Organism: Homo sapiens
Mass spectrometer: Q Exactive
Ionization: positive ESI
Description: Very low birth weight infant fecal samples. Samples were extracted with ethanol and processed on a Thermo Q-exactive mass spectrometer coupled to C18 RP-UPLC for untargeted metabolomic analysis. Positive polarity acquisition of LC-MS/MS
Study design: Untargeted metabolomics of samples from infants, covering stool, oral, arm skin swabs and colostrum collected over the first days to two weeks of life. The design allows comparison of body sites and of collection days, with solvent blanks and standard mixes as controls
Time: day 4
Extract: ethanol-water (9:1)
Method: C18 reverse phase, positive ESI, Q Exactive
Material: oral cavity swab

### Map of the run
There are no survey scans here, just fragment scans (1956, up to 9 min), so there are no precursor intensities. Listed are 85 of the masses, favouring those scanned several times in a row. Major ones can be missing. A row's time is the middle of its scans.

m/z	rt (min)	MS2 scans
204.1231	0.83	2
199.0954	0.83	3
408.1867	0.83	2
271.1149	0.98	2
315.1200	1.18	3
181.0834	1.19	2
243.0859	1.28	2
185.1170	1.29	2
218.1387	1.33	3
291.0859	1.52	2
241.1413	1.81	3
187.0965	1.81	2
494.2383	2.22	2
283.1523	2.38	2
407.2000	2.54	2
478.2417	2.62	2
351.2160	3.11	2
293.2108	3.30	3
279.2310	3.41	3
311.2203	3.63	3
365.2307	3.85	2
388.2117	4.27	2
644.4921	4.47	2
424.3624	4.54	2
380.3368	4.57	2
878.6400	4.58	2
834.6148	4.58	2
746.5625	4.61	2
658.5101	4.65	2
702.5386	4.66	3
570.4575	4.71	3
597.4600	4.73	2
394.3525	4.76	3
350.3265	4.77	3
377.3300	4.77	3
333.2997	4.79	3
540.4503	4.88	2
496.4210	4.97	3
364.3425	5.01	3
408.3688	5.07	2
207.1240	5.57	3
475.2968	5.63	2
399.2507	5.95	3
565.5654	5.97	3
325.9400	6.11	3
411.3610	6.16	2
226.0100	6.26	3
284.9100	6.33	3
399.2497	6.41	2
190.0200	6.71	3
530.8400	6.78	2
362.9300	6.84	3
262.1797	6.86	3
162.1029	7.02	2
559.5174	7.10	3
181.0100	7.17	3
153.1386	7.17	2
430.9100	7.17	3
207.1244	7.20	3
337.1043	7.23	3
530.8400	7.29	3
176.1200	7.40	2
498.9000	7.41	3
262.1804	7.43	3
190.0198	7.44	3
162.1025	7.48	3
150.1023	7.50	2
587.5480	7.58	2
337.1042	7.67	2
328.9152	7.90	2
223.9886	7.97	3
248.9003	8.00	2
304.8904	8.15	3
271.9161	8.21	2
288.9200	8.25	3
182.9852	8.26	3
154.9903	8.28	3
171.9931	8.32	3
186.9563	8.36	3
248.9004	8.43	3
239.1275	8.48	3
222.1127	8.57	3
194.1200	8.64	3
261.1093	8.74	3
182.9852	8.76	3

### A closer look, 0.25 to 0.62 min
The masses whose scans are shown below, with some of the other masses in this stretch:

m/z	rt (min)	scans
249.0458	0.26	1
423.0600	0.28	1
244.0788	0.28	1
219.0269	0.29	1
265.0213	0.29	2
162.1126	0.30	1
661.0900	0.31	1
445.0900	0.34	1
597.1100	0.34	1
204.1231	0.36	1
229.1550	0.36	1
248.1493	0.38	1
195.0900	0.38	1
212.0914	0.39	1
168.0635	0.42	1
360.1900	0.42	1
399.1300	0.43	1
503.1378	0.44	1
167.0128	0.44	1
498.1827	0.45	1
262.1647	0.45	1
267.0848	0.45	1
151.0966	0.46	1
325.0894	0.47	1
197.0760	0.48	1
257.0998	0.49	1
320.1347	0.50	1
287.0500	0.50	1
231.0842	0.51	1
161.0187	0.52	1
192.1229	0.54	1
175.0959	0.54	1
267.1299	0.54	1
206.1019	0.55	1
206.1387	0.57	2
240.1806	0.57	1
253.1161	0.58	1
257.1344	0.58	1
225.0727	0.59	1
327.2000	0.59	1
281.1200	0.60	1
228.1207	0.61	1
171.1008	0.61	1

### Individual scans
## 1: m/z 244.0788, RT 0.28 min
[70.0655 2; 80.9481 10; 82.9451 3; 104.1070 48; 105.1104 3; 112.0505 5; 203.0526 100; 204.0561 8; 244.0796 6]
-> C8H15NNaO6+; most likely C8H15NO6 as [M+Na]+. No structure assigned. Estimated probability 0.95. Likely class: Organooxygen compounds.
Peak assignments: 104.1070 C5H14NO+; 203.0526 C6H12NaO6+ (loss of C2H3N); 244.0796 C8H15NNaO6+ precursor
Candidates for C8H15NO6 [M+Na]+, with the chance of each: N-acetylglucosamine, CC(=O)NC1C(O)OC(CO)C(O)C1O 0.06; N#CCC(O)C(O)C(O)C(O)C(O)CO (in silico) 0.05; N-Acetyl-D-Mannosamine, CC(=O)NC(C=O)C(O)C(O)C(O)CO 0.04; 2-ethanimidoyl-6-(hydroxymethyl)oxane-2,3,4,5-tetrol, CC(=N)C1(O)OC(CO)C(O)C(O)C1O 0.03; something else 0.82

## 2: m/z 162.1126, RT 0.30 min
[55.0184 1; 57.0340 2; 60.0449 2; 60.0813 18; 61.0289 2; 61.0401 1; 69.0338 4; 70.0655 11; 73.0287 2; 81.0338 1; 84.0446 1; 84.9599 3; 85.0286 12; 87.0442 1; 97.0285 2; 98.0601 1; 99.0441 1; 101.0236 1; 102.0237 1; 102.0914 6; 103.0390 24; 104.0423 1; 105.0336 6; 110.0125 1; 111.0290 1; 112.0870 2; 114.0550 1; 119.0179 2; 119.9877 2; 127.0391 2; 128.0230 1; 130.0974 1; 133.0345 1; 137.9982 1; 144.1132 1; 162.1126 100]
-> Ion formula C7H16NO3+; adduct and structure open. Estimated probability 1.00.
Peak assignments: 55.0184 C3H3O+; 57.0340 C3H5O+; 60.0449 C2H6NO+; 60.0813 C3H10N+; 61.0289 C2H5O2+; 69.0338 C4H5O+; 70.0655 C4H8N+ (loss of C3H8O3); 73.0287 C3H5O2+ (loss of C4H11NO); 85.0286 C4H5O2+; 87.0442 C4H7O2+ (loss of C3H9NO); 98.0601 C5H8NO+; 99.0441 C5H7O2+; 102.0914 C5H12NO+ (loss of C2H4O2); 103.0390 C4H7O3+ (loss of C3H9N); 162.1126 C7H16NO3+ precursor

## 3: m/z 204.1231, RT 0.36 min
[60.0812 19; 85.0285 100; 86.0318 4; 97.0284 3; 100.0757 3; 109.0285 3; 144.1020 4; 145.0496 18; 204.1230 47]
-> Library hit: Acetylcarnitine; C9H18NO4; [M]+; C[N+](C)(C)CC(CC(=O)O)OC(C)=O. Belongs to Lipids and lipid-like molecules > Fatty Acyls.
Peak assignments: 60.0812 C3H10N+ protonated trimethylamine; 85.0285 C4H5O2+ acylcarnitine marker; 144.1020 C7H14NO2+ (loss of C2H4O2); 145.0496 C6H9O4+ (piece *CC(CC(=O)O)OC(C)=O); 204.1230 C9H18NO4+ precursor

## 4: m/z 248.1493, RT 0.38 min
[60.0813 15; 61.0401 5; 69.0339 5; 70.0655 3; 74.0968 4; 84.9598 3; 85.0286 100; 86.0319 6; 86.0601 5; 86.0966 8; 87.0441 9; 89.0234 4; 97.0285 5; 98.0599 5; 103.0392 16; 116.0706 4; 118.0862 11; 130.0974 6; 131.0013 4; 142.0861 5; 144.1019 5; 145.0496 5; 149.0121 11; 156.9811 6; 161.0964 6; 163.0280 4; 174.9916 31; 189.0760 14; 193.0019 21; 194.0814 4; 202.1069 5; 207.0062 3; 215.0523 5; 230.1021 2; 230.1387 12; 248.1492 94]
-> [M+H]+ of CAR 4:0;O, C11H21NO5 (rule-based lipid annotation). Only the carbons, unsaturation and extra oxygens of the chain are known.
Peak assignments: 60.0813 C3H10N+; 69.0339 C4H5O+; 85.0286 C4H5O2+; 86.0601 C4H8NO+; 86.0966 C5H12N+; 87.0441 C4H7O2+; 89.0234 C3H5O3+; 97.0285 C5H5O2+; 98.0599 C5H8NO+; 103.0392 C4H7O3+; 116.0706 C5H10NO2+; 118.0862 C5H12NO2+; 142.0861 C7H12NO2+; 144.1019 C7H14NO2+; 145.0496 C6H9O4+; 189.0760 C8H13O5+ (loss of C3H9N); 202.1069 C9H16NO4+ (loss of C2H6O); 230.1387 C11H20NO4+ (loss of H2O); 248.1492 C11H22NO5+ precursor

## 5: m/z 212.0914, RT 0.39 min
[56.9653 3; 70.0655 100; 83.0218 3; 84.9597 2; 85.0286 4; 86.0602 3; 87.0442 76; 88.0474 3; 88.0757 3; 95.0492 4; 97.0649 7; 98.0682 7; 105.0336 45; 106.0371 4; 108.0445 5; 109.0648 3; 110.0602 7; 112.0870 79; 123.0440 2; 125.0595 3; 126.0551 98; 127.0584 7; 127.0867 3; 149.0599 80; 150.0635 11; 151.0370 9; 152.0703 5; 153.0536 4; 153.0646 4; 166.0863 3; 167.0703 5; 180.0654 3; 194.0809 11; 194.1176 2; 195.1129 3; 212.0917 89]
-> Ion formula C10H14NO4+; adduct and structure open. Estimated probability 0.99. Likely class: Pyridines and derivatives.
Peak assignments: 70.0655 C4H8N+; 87.0442 C4H7O2+; 95.0492 C6H7O+; 97.0649 C6H9O+; 105.0336 C7H5O+; 108.0445 C6H6NO+; 110.0602 C6H8NO+; 126.0551 C6H8NO2+ (loss of C4H6O2); 149.0599 C9H9O2+ (loss of CH5NO2); 152.0703 C8H10NO2+ (loss of C2H4O2); 153.0536 C8H9O3+ (loss of C2H5NO); 167.0703 C9H11O3+ (loss of CH3NO); 194.0809 C10H12NO3+ (loss of H2O); 212.0917 C10H14NO4+ precursor
Candidates for C10H13NO4 [M+H]+, with the chance of each: 4-(3-hydroxy-2-methyl-4-oxo-1-pyridinyl)butanoic acid, Cc1c(O)c(=O)ccn1CCCC(=O)O 0.27; something else 0.73

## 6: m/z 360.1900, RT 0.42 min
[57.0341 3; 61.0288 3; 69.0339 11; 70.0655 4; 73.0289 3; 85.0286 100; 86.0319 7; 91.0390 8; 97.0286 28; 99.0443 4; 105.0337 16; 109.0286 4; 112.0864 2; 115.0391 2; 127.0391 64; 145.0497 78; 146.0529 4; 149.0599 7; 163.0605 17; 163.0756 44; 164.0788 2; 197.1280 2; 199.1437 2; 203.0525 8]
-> Fragments with one fitting formula: 91.0390 C3H7O3+, 85.0286 C4H5O2+, 69.0339 C4H5O+.

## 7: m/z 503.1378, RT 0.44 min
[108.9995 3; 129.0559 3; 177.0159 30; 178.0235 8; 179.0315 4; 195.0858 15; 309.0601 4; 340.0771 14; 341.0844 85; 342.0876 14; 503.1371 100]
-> C19H28NaO14+; most likely C19H28O14 as [M+Na]+. No structure assigned. Estimated probability 0.98. Likely class: Organooxygen compounds.
Peak assignments: 177.0159 C7H6NaO4+; 179.0315 C7H8NaO4+; 195.0858 C7H15O6+; 309.0601 C12H14NaO8+; 340.0771 C13H17NaO9+•; 341.0844 C13H18NaO9+; 503.1371 C19H28NaO14+ precursor
Candidates for C19H28O14 [M+Na]+, with the chance of each: COc1cc(O)cc(OC2OC(CO)C(O)C(O)C2O)c1OC1OC(CO)C(O)C(O)C1O (in silico) 0.11; COc1c(OC2OC(CO)C(O)C(O)C2O)ccc(OC2OC(CO)C(O)C(O)C2O)c1O (in silico) 0.04; COc1cc(OC2OC(CO)C(O)C(O)C2O)cc(O)c1OC1OC(CO)C(O)C(O)C1O (in silico) 0.04; something else 0.81

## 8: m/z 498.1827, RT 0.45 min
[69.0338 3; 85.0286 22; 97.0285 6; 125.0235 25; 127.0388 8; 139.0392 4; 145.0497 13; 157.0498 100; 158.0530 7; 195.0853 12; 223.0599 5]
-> Comes out with scan 7, and together they fit one molecule, C19H28O14, as [M+Na]+ there and [M+NH4]+ here. That would make the ion C19H32NO14+.
Peak assignments: 69.0338 C4H5O+; 85.0286 C4H5O2+; 97.0285 C5H5O2+; 127.0388 C6H7O3+; 139.0392 C7H7O3+; 145.0497 C6H9O4+; 157.0498 C7H9O4+; 223.0599 C11H11O5+

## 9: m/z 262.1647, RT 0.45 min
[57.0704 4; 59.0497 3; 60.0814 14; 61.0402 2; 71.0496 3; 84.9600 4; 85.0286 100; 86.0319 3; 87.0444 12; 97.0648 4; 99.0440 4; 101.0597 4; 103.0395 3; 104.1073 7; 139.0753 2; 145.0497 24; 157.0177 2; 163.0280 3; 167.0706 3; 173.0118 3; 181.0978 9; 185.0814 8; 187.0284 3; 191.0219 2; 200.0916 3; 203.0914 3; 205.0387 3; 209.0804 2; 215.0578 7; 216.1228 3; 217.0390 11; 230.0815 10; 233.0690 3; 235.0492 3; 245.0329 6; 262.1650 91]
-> Fragments are those of a acylcarnitine. Mass fits CAR 5:0;O, C12H23NO5, as [M+H]+.
Peak assignments: 60.0814 C3H10N+; 85.0286 C4H5O2+; 87.0444 C4H7O2+; 101.0597 C5H9O2+; 104.1073 C5H14NO+; 145.0497 C6H9O4+; 185.0814 C9H13O4+; 262.1650 C12H24NO5+ precursor

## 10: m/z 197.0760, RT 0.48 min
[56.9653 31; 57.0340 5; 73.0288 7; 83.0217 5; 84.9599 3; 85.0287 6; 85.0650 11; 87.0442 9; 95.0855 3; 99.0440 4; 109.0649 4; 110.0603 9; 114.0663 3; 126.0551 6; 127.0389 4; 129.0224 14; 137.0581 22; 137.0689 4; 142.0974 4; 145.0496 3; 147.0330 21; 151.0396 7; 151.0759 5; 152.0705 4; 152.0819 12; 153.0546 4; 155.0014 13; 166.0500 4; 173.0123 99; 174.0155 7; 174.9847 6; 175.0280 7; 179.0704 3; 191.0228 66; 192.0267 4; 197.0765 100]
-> Fragments with one fitting formula: 57.0340 C3H5O+.

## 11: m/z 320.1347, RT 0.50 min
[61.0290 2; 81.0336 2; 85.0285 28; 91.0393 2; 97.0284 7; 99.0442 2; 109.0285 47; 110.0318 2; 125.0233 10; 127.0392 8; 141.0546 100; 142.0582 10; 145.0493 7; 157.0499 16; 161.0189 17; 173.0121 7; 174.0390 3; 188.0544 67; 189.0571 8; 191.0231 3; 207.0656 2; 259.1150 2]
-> Ion formula C13H22NO8+; adduct and structure open. Estimated probability 1.00. Likely class: Organooxygen compounds.
Peak assignments: 85.0285 C4H5O2+; 97.0284 C5H5O2+; 109.0285 C6H5O2+; 125.0233 C6H5O3+; 127.0392 C6H7O3+; 141.0546 C7H9O3+; 145.0493 C6H9O4+; 157.0499 C7H9O4+; 188.0544 C7H10NO5+

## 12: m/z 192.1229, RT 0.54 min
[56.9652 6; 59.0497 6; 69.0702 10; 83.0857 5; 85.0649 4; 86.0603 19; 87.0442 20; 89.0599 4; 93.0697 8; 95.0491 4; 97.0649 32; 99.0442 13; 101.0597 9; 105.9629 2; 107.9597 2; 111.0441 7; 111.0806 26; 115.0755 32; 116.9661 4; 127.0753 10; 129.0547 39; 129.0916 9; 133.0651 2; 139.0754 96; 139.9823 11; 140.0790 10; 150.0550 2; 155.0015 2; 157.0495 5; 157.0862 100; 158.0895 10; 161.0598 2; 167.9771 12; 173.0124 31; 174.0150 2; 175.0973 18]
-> Ion formula C8H18NO4+; adduct and structure open. Estimated probability 1.00.
Peak assignments: 59.0497 C3H7O+; 69.0702 C5H9+; 83.0857 C6H11+; 87.0442 C4H7O2+; 89.0599 C4H9O2+; 93.0697 C7H9+; 95.0491 C6H7O+; 97.0649 C6H9O+; 99.0442 C5H7O2+; 101.0597 C5H9O2+ (loss of C3H9NO2); 111.0441 C6H7O2+; 111.0806 C7H11O+; 115.0755 C6H11O2+ (loss of C2H7NO2); 127.0753 C7H11O2+; 129.0547 C6H9O3+; 129.0916 C7H13O2+ (loss of CH5NO2); 139.0754 C8H11O2+ (loss of 2 H2O + NH3); 157.0862 C8H13O3+ (loss of H2O + NH3); 175.0973 C8H15O4+ (loss of NH3)

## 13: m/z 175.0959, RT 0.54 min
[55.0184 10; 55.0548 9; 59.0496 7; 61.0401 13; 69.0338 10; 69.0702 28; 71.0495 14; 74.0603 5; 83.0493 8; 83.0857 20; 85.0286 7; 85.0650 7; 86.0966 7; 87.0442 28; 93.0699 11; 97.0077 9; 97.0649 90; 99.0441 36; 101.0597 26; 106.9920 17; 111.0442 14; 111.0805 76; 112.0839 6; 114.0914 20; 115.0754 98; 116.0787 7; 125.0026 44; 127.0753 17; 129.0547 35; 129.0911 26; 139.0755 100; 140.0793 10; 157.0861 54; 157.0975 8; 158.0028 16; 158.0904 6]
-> Ion formula C8H15O4+; adduct and structure open. Estimated probability 0.99.
Peak assignments: 55.0184 C3H3O+; 55.0548 C4H7+; 59.0496 C3H7O+; 69.0338 C4H5O+; 69.0702 C5H9+; 71.0495 C4H7O+; 83.0493 C5H7O+ (loss of C3H8O3); 83.0857 C6H11+ (loss of C2H4O4); 85.0286 C4H5O2+ (loss of C4H10O2); 85.0650 C5H9O+ (loss of C3H6O3); 87.0442 C4H7O2+ (loss of C4H8O2); 93.0699 C7H9+; 97.0649 C6H9O+ (loss of C2H6O3); 99.0441 C5H7O2+ (loss of C3H8O2); 101.0597 C5H9O2+ (loss of C3H6O2); 111.0442 C6H7O2+; 111.0805 C7H11O+ (loss of CH2O2 + H2O); 115.0754 C6H11O2+ (loss of C2H4O2); 127.0753 C7H11O2+ (loss of CH4O2); 129.0547 C6H9O3+ (loss of C2H6O); 129.0911 C7H13O2+ (loss of CH2O2); 139.0755 C8H11O2+ (loss of 2 H2O); 157.0861 C8H13O3+ (loss of H2O)

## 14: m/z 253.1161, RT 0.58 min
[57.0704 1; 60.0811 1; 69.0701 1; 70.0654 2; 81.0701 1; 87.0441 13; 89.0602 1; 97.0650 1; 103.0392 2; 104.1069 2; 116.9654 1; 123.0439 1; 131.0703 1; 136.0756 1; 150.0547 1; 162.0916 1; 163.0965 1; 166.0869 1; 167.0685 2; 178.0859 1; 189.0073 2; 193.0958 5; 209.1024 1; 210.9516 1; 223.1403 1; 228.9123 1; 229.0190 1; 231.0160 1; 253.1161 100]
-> Best ion formula, uncertain: C10H18N2NaO4+. Estimated probability 0.67.
Peak assignments: 57.0704 C4H9+; 60.0811 C3H10N+; 69.0701 C5H9+; 70.0654 C4H8N+; 81.0701 C6H9+; 87.0441 C4H7O2+; 89.0602 C4H9O2+; 97.0650 C6H9O+; 103.0392 C4H7O3+; 104.1069 C5H14NO+; 123.0439 C7H7O2+; 131.0703 C6H11O3+; 136.0756 C8H10NO+; 150.0547 C8H8NO2+; 162.0916 C10H12NO+; 163.0965 C7H15O4+ (loss of C3H3N2Na); 166.0869 C9H12NO2+; 167.0685 C7H12NaO3+ (loss of C3H6N2O); 178.0859 C10H12NO2+; 193.0958 C8H14N2NaO2+ (loss of C2H4O2); 253.1161 C10H18N2NaO4+ precursor

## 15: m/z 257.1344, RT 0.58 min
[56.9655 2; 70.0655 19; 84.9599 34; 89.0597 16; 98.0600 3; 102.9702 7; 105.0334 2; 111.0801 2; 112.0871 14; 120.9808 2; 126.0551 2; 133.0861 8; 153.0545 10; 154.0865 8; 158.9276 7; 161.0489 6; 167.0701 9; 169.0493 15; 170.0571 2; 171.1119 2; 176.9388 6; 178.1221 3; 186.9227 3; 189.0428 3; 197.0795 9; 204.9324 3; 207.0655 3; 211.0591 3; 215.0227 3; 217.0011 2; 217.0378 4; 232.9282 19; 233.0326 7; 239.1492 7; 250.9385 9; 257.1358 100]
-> Fragments with one fitting formula: 89.0597 C4H9O2+.

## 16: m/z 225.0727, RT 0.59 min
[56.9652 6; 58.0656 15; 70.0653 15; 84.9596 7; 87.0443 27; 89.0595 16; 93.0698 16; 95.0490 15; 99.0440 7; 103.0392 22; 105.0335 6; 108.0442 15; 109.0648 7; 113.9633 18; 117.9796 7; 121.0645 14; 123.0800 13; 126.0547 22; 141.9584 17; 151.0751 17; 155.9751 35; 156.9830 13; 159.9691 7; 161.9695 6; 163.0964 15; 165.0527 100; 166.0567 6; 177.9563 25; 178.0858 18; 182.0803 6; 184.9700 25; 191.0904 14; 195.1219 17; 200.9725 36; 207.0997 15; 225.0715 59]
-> Mass differences fit C2H4O2 to 165.0527. Fragments with one fitting formula: 103.0392 C4H7O3+, 93.0698 C7H9+, 89.0595 C4H9O2+, 87.0443 C4H7O2+.

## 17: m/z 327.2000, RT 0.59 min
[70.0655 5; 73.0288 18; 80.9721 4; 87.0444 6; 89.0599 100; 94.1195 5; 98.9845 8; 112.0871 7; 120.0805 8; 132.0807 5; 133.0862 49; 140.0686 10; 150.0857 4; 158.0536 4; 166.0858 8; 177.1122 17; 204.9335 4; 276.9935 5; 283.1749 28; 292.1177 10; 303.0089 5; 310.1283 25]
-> [M+H]+ of C14H30O8, probably heptaethylene glycol, OCCOCCOCCOCCOCCOCCOCCO. Estimated probability 0.74. Likely class: Organooxygen compounds. A better scan would help confirm this.
Peak assignments: 73.0288 C3H5O2+; 87.0444 C4H7O2+; 89.0599 C4H9O2+ (piece *CCOCCO); 133.0862 C6H13O3+ (piece *CCOCCOCCO); 177.1122 C8H17O4+ (piece *CCOCCOCCOCCO); 283.1749 C12H27O7+ (loss of C2H4O)
Candidates for C14H30O8 [M+H]+, with the chance of each: heptaethylene glycol, OCCOCCOCCOCCOCCOCCOCCO 0.74; something else 0.26

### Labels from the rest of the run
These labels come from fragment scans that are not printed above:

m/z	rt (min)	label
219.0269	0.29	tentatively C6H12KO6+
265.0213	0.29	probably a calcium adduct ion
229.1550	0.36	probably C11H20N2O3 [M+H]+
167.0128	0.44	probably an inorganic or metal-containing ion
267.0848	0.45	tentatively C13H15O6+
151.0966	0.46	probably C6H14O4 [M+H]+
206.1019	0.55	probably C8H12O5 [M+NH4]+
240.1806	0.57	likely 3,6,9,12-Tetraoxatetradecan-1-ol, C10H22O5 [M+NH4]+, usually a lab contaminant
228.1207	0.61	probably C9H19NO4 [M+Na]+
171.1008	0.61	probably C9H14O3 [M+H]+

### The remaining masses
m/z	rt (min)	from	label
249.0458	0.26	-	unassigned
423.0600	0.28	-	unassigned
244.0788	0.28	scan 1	probably C8H15NO6 [M+Na]+
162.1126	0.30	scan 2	C7H16NO3+
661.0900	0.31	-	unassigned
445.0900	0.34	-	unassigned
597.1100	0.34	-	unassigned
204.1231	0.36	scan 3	putatively Acetylcarnitine, C9H18NO4 [M]+
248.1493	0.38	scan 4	CAR 4:0;O, C11H21NO5 [M+H]+
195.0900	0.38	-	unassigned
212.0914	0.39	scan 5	C10H14NO4+
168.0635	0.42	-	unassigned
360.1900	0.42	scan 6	unassigned
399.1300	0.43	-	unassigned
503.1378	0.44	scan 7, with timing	probably [M+Na]+ of the molecule that gives 498.1827 (C19H28O14)
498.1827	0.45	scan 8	probably C19H28O14 [M+NH4]+
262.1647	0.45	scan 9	CAR 5:0;O, C12H23NO5 [M+H]+
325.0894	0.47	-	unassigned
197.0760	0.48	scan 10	unassigned
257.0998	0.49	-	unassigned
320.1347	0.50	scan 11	C13H22NO8+
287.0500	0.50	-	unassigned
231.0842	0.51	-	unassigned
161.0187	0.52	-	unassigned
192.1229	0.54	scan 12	C8H18NO4+
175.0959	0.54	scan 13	C8H15O4+
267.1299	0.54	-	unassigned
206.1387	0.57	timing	probably [M+H]+ of the molecule that gives 228.1207 (C9H19NO4)
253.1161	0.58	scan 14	tentatively C10H18N2NaO4+
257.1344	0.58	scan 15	unassigned
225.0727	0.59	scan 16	unassigned
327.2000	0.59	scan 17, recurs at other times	likely heptaethylene glycol, C14H30O8 [M+H]+, usually a lab contaminant (perhaps background, or a peak's tail)
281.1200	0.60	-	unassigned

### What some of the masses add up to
- At 0.45 min, 2 masses probably come from one molecule, C19H28O14: 498.1827 [M+NH4]+ and 503.1378 [M+Na]+.
- At 0.61 min, 2 masses probably come from one molecule, C9H19NO4: 228.1207 [M+Na]+ and 206.1387 [M+H]+.